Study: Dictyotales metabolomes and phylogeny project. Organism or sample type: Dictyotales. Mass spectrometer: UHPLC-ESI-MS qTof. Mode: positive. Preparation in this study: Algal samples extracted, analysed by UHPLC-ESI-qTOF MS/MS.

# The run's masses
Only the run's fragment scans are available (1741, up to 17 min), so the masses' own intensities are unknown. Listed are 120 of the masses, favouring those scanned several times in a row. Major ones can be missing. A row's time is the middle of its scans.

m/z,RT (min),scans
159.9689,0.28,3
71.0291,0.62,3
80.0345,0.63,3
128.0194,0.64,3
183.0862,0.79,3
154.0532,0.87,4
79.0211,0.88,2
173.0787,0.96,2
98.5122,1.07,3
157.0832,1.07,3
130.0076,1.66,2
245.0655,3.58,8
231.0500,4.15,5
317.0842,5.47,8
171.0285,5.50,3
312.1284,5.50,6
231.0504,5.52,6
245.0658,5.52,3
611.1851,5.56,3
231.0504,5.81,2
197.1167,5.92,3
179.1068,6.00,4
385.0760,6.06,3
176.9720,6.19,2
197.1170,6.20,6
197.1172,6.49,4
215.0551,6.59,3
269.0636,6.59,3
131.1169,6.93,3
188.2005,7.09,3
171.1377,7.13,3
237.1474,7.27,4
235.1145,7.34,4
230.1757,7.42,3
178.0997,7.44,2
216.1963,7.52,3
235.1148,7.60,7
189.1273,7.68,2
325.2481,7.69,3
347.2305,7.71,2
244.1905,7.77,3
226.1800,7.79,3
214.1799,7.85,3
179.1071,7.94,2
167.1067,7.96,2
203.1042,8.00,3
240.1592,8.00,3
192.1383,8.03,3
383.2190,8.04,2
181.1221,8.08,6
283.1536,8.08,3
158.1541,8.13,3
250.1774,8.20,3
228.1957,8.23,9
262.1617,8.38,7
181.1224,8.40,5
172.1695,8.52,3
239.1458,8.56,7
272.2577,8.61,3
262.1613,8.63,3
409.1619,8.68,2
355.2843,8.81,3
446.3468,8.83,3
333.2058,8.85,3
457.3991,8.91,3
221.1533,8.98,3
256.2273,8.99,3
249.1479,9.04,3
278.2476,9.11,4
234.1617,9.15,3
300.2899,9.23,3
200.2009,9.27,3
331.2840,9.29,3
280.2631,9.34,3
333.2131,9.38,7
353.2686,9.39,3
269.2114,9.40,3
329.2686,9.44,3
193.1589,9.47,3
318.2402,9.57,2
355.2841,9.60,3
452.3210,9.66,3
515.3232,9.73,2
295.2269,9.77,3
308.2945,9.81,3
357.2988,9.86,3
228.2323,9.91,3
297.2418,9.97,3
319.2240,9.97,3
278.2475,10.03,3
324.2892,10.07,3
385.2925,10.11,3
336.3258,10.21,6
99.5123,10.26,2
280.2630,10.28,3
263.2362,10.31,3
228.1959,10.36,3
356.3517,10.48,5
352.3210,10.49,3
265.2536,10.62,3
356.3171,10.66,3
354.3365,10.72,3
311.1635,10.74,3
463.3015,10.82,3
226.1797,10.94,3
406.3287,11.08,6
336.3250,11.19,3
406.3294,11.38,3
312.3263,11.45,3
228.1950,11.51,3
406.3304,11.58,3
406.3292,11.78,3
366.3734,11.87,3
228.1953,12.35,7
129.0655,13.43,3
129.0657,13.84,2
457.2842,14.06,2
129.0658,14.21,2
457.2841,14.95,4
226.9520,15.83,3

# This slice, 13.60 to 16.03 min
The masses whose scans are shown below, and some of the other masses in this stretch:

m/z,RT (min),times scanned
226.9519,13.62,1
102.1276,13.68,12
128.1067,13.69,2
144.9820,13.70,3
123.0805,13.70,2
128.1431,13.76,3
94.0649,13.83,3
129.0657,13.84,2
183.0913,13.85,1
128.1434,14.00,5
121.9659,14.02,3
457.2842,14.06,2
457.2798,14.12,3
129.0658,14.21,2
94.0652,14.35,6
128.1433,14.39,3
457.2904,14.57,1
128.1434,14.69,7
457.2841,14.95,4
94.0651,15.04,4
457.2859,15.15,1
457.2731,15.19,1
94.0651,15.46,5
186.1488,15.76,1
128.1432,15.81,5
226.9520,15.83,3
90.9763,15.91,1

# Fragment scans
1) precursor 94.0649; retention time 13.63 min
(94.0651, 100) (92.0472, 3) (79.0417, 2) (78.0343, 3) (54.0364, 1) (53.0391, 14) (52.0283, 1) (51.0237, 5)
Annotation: Ion formula C6H8N+; adduct and structure open. (p = 1.00). Likely class: Pyridines and derivatives.
Fragment ions:
- 51.0237: C4H3+ loss of C2H5N
- 53.0391: C4H5+ loss of C2H3N
- 78.0343: C5H4N+ loss of CH4
- 79.0417: C5H5N+•
- 94.0651: precursor

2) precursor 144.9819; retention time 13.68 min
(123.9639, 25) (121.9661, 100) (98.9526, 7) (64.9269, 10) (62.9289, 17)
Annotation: Reads as inorganic or metal-containing ion. (p = 0.80)

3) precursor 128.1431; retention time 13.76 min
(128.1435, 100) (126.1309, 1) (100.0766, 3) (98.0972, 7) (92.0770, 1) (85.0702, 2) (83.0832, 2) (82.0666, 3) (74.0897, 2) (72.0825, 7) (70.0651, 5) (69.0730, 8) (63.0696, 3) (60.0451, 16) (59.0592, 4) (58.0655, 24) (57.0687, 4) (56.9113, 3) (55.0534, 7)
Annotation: Ion formula C8H18N+; adduct and structure open. This scan alone may not settle the call.

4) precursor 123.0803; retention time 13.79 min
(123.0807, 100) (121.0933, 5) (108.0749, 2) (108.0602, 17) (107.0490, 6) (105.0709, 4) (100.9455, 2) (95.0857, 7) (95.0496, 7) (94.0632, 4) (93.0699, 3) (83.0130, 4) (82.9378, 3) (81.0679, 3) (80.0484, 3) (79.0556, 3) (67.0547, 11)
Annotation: Ion formula C8H11O+; adduct and structure open. This scan alone may not settle the call.

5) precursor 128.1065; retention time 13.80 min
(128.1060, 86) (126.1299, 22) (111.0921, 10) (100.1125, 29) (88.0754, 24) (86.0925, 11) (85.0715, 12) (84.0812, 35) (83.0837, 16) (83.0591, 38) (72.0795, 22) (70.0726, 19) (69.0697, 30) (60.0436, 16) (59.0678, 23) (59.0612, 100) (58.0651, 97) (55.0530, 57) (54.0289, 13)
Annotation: Ion formula C7H14NO+; adduct and structure open. This scan alone may not settle the call.

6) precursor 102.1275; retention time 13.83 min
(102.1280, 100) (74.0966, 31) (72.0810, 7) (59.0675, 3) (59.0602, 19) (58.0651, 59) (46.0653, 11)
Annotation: Likely Triethylamine, CCN(CC)CC (C6H15N, [M+H]+). (p = 0.82).
Fragment ions:
- 46.0653: C2H8N+ loss of C4H8
- 58.0651: C3H8N+ loss of C3H8
- 72.0810: C4H10N+ loss of C2H6
- 74.0966: C4H12N+ loss of C2H4
- 102.1280: precursor
Structure candidates for C6H15N [M+H]+, most likely first:
- Triethylamine, CCN(CC)CC: 82%
- not listed: 18%

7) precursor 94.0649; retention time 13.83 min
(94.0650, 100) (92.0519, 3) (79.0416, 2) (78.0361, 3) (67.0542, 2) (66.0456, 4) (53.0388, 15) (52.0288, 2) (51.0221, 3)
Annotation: Ion formula C6H8N+; adduct and structure open. (p = 1.00).
Fragment ions:
- 51.0221: C4H3+ loss of C2H5N
- 53.0388: C4H5+ loss of C2H3N
- 67.0542: C5H7+ loss of HCN
- 79.0416: C5H5N+•
- 94.0650: precursor

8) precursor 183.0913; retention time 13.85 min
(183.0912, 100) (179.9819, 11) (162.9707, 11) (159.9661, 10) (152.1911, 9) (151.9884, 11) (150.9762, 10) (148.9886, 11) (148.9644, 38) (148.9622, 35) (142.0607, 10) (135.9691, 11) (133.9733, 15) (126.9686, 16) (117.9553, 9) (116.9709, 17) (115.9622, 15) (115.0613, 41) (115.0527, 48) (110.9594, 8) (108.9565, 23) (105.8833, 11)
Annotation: Tentative composition C12H11N2+. This scan alone may not settle the call. Some main peaks are unassigned, so the spectrum may be mixed.

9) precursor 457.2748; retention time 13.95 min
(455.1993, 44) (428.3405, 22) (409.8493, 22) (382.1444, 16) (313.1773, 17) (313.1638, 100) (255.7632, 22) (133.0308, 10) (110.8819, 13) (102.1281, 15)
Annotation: Tentative composition C22H42NaO8+. This scan alone may not settle the call.

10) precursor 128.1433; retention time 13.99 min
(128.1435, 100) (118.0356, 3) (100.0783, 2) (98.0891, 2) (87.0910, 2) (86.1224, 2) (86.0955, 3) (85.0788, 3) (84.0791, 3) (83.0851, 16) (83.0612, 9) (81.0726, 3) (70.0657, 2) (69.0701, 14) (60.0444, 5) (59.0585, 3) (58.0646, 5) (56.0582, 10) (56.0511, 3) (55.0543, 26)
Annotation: Likely formula C8H17N ([M+H]+, ion C8H18N+). (p = 0.93).
Fragment ions:
- 55.0543: C4H7+ loss of C4H11N
- 58.0646: C3H8N+ loss of C5H10
- 69.0701: C5H9+ loss of C3H9N
- 70.0657: C4H8N+ loss of C4H10
- 83.0851: C6H11+ loss of C2H7N
- 86.0955: C5H12N+ loss of C3H6
- 128.1435: precursor

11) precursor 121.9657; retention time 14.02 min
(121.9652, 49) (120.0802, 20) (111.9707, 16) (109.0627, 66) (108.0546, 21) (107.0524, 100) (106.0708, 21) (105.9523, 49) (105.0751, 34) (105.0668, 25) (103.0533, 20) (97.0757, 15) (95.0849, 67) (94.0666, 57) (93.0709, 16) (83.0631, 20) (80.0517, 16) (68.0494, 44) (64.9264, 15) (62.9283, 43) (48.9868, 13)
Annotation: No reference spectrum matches. Formula: undetermined.

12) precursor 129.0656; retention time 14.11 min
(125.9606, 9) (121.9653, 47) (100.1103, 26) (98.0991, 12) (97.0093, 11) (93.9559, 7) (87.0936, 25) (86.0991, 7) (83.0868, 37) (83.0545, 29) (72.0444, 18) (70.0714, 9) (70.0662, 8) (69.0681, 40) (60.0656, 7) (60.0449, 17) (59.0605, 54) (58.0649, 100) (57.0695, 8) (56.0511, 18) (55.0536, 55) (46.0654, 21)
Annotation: Likely formula C5H8N2O2 ([M+H]+, ion C5H9N2O2+). (p = 0.85).
Fragment ions:
- 46.0654: C2H8N+ loss of C3HNO2
- 55.0536: C4H7+ loss of CH2N2O2
- 57.0695: C4H9+ loss of CN2O2
- 58.0649: C3H8N+ loss of C2HNO2
- 59.0605: C2H7N2+ loss of C3H2O2
- 60.0449: C2H6NO+ loss of C3H3NO
- 72.0444: C3H6NO+ loss of C2H3NO

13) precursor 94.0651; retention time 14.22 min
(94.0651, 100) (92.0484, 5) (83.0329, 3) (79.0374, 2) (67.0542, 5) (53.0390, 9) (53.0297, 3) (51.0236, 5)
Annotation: Ion formula C6H8N+; adduct and structure open. (p = 1.00). Likely class: Pyridines and derivatives.
Fragment ions:
- 51.0236: C4H3+ loss of C2H5N
- 53.0390: C4H5+ loss of C2H3N
- 67.0542: C5H7+ loss of HCN
- 94.0651: precursor

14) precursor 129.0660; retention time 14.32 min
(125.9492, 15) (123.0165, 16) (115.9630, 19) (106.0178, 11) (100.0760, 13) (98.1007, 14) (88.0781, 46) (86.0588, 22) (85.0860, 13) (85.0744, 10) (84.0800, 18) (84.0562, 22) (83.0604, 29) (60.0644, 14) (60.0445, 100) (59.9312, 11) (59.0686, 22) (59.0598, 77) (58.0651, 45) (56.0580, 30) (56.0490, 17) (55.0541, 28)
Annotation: Likely formula C5H8N2O2 ([M+H]+, ion C5H9N2O2+). (p = 0.92).
Fragment ions:
- 55.0541: C4H7+ loss of CH2N2O2
- 56.0490: C3H6N+ loss of C2H3NO2
- 58.0651: C3H8N+ loss of C2HNO2
- 59.0598: C2H7N2+ loss of C3H2O2
- 60.0445: C2H6NO+ loss of C3H3NO
- 83.0604: C4H7N2+ loss of CH2O2

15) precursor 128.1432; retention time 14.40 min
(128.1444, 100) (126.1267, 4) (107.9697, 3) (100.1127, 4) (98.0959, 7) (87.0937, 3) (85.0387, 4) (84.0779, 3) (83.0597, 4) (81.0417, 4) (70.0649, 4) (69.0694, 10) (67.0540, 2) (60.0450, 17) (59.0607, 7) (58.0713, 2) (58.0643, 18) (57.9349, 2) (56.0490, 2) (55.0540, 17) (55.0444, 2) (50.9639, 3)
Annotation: Likely formula C8H17N ([M+H]+, ion C8H18N+). (p = 0.94).
Fragment ions:
- 55.0540: C4H7+ loss of C4H11N
- 56.0490: C3H6N+ loss of C5H12
- 58.0643: C3H8N+ loss of C5H10
- 67.0540: C5H7+
- 69.0694: C5H9+ loss of C3H9N
- 70.0649: C4H8N+ loss of C4H10
- 98.0959: C6H12N+ loss of C2H6
- 100.1127: C6H14N+ loss of C2H4
- 128.1444: precursor

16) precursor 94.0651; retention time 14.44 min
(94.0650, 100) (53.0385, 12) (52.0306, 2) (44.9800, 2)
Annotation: Ion formula C6H8N+; adduct and structure open. (p = 1.00).
Fragment ions:
- 53.0385: C4H5+ loss of C2H3N
- 94.0650: precursor

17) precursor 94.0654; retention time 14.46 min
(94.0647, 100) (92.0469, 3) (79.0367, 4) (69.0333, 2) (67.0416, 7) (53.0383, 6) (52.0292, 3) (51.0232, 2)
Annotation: Ion formula C6H8N+; adduct and structure open. (p = 0.99).
Fragment ions:
- 51.0232: C4H3+ loss of C2H5N
- 53.0383: C4H5+ loss of C2H3N
- 94.0647: precursor

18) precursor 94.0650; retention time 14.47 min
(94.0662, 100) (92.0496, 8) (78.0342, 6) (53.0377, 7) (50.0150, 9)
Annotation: Ion formula C6H8N+; adduct and structure open. (p = 1.00).
Fragment ions:
- 50.0150: C4H2+•
- 53.0377: C4H5+ loss of C2H3N
- 78.0342: C5H4N+ loss of CH4
- 94.0662: precursor

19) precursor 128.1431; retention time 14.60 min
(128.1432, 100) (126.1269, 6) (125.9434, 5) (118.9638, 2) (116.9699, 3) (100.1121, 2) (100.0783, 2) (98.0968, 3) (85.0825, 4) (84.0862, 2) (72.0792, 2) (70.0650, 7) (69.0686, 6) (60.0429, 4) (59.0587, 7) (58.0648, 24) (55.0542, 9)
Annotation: Likely formula C8H17N ([M+H]+, ion C8H18N+). (p = 0.93).
Fragment ions:
- 55.0542: C4H7+ loss of C4H11N
- 58.0648: C3H8N+ loss of C5H10
- 70.0650: C4H8N+ loss of C4H10
- 98.0968: C6H12N+ loss of C2H6
- 100.1121: C6H14N+ loss of C2H4
- 128.1432: precursor

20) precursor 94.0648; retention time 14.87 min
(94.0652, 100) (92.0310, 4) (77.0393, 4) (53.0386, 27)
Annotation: Ion formula C6H8N+; adduct and structure open. (p = 1.00).
Fragment ions:
- 53.0386: C4H5+ loss of C2H3N
- 77.0393: C6H5+ loss of NH3
- 94.0652: precursor

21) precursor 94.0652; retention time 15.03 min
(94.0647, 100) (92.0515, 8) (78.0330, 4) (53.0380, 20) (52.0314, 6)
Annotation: Ion formula C6H8N+; adduct and structure open. (p = 1.00). Likely class: Pyridines and derivatives.
Fragment ions:
- 53.0380: C4H5+ loss of C2H3N
- 78.0330: C5H4N+ loss of CH4
- 94.0647: precursor

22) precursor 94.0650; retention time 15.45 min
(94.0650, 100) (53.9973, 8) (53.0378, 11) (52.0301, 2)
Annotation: Ion formula C6H8N+; adduct and structure open. (p = 0.99).
Fragment ions:
- 53.0378: C4H5+ loss of C2H3N
- 94.0650: precursor

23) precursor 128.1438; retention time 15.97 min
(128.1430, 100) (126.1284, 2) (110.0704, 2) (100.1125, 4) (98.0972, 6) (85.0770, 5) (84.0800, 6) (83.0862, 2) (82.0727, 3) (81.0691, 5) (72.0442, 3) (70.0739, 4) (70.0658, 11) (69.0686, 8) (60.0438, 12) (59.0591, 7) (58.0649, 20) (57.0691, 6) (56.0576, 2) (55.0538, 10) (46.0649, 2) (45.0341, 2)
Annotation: Likely formula C8H17N ([M+H]+, ion C8H18N+). (p = 0.94).
Fragment ions:
- 46.0649: C2H8N+ loss of C6H10
- 55.0538: C4H7+ loss of C4H11N
- 57.0691: C4H9+ loss of C4H9N
- 58.0649: C3H8N+ loss of C5H10
- 70.0658: C4H8N+ loss of C4H10
- 83.0862: C6H11+ loss of C2H7N
- 84.0800: C5H10N+ loss of C3H8
- 98.0972: C6H12N+ loss of C2H6
- 100.1125: C6H14N+ loss of C2H4
- 128.1430: precursor

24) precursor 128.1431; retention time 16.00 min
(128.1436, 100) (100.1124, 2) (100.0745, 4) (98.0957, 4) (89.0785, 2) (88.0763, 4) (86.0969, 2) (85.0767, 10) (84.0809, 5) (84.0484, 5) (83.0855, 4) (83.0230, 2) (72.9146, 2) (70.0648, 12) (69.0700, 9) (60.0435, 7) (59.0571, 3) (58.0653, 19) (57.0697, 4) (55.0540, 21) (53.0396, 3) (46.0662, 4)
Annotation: Likely formula C8H17N ([M+H]+, ion C8H18N+). (p = 0.95).
Fragment ions:
- 55.0540: C4H7+ loss of C4H11N
- 57.0697: C4H9+ loss of C4H9N
- 58.0653: C3H8N+ loss of C5H10
- 69.0700: C5H9+ loss of C3H9N
- 70.0648: C4H8N+ loss of C4H10
- 83.0855: C6H11+ loss of C2H7N
- 84.0809: C5H10N+ loss of C3H8
- 86.0969: C5H12N+ loss of C3H6
- 98.0957: C6H12N+ loss of C2H6
- 100.1124: C6H14N+ loss of C2H4
- 128.1436: precursor

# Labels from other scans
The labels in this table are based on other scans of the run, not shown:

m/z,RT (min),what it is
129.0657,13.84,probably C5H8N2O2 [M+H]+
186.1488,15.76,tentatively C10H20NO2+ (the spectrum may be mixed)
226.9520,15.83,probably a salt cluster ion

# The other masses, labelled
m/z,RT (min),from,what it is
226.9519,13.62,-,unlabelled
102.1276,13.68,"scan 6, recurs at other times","likely Triethylamine, C6H15N [M+H]+, usually a lab contaminant (perhaps background, or a peak's tail)"
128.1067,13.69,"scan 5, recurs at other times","probably C7H14NO+ (perhaps background, or a peak's tail)"
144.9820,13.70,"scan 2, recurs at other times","probably an inorganic or metal-containing ion (perhaps background, or a peak's tail)"
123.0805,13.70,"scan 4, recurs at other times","probably C8H11O+ (perhaps background, or a peak's tail)"
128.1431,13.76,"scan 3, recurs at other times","probably C8H18N+ (perhaps background, or a peak's tail)"
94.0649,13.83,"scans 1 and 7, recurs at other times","C6H8N+ (perhaps background, or a peak's tail)"
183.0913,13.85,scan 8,tentatively C12H11N2+ (the spectrum may be mixed)
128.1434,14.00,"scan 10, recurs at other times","probably C8H17N [M+H]+ (perhaps background, or a peak's tail)"
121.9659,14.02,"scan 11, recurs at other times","unlabelled (perhaps background, or a peak's tail)"
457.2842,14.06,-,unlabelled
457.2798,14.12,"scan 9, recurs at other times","tentatively C22H42NaO8+ (perhaps background, or a peak's tail)"
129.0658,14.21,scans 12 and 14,probably C5H8N2O2 [M+H]+
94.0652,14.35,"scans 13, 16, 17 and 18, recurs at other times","C6H8N+ (perhaps background, or a peak's tail)"
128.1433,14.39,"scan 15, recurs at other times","probably C8H17N [M+H]+ (perhaps background, or a peak's tail)"
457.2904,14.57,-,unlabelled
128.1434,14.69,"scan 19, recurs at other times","probably C8H17N [M+H]+ (perhaps background, or a peak's tail)"
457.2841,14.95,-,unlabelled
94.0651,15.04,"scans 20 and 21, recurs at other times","C6H8N+ (perhaps background, or a peak's tail)"
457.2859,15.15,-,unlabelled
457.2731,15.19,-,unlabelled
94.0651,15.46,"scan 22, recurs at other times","C6H8N+ (perhaps background, or a peak's tail)"
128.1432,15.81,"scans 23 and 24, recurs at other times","probably C8H17N [M+H]+ (perhaps background, or a peak's tail)"
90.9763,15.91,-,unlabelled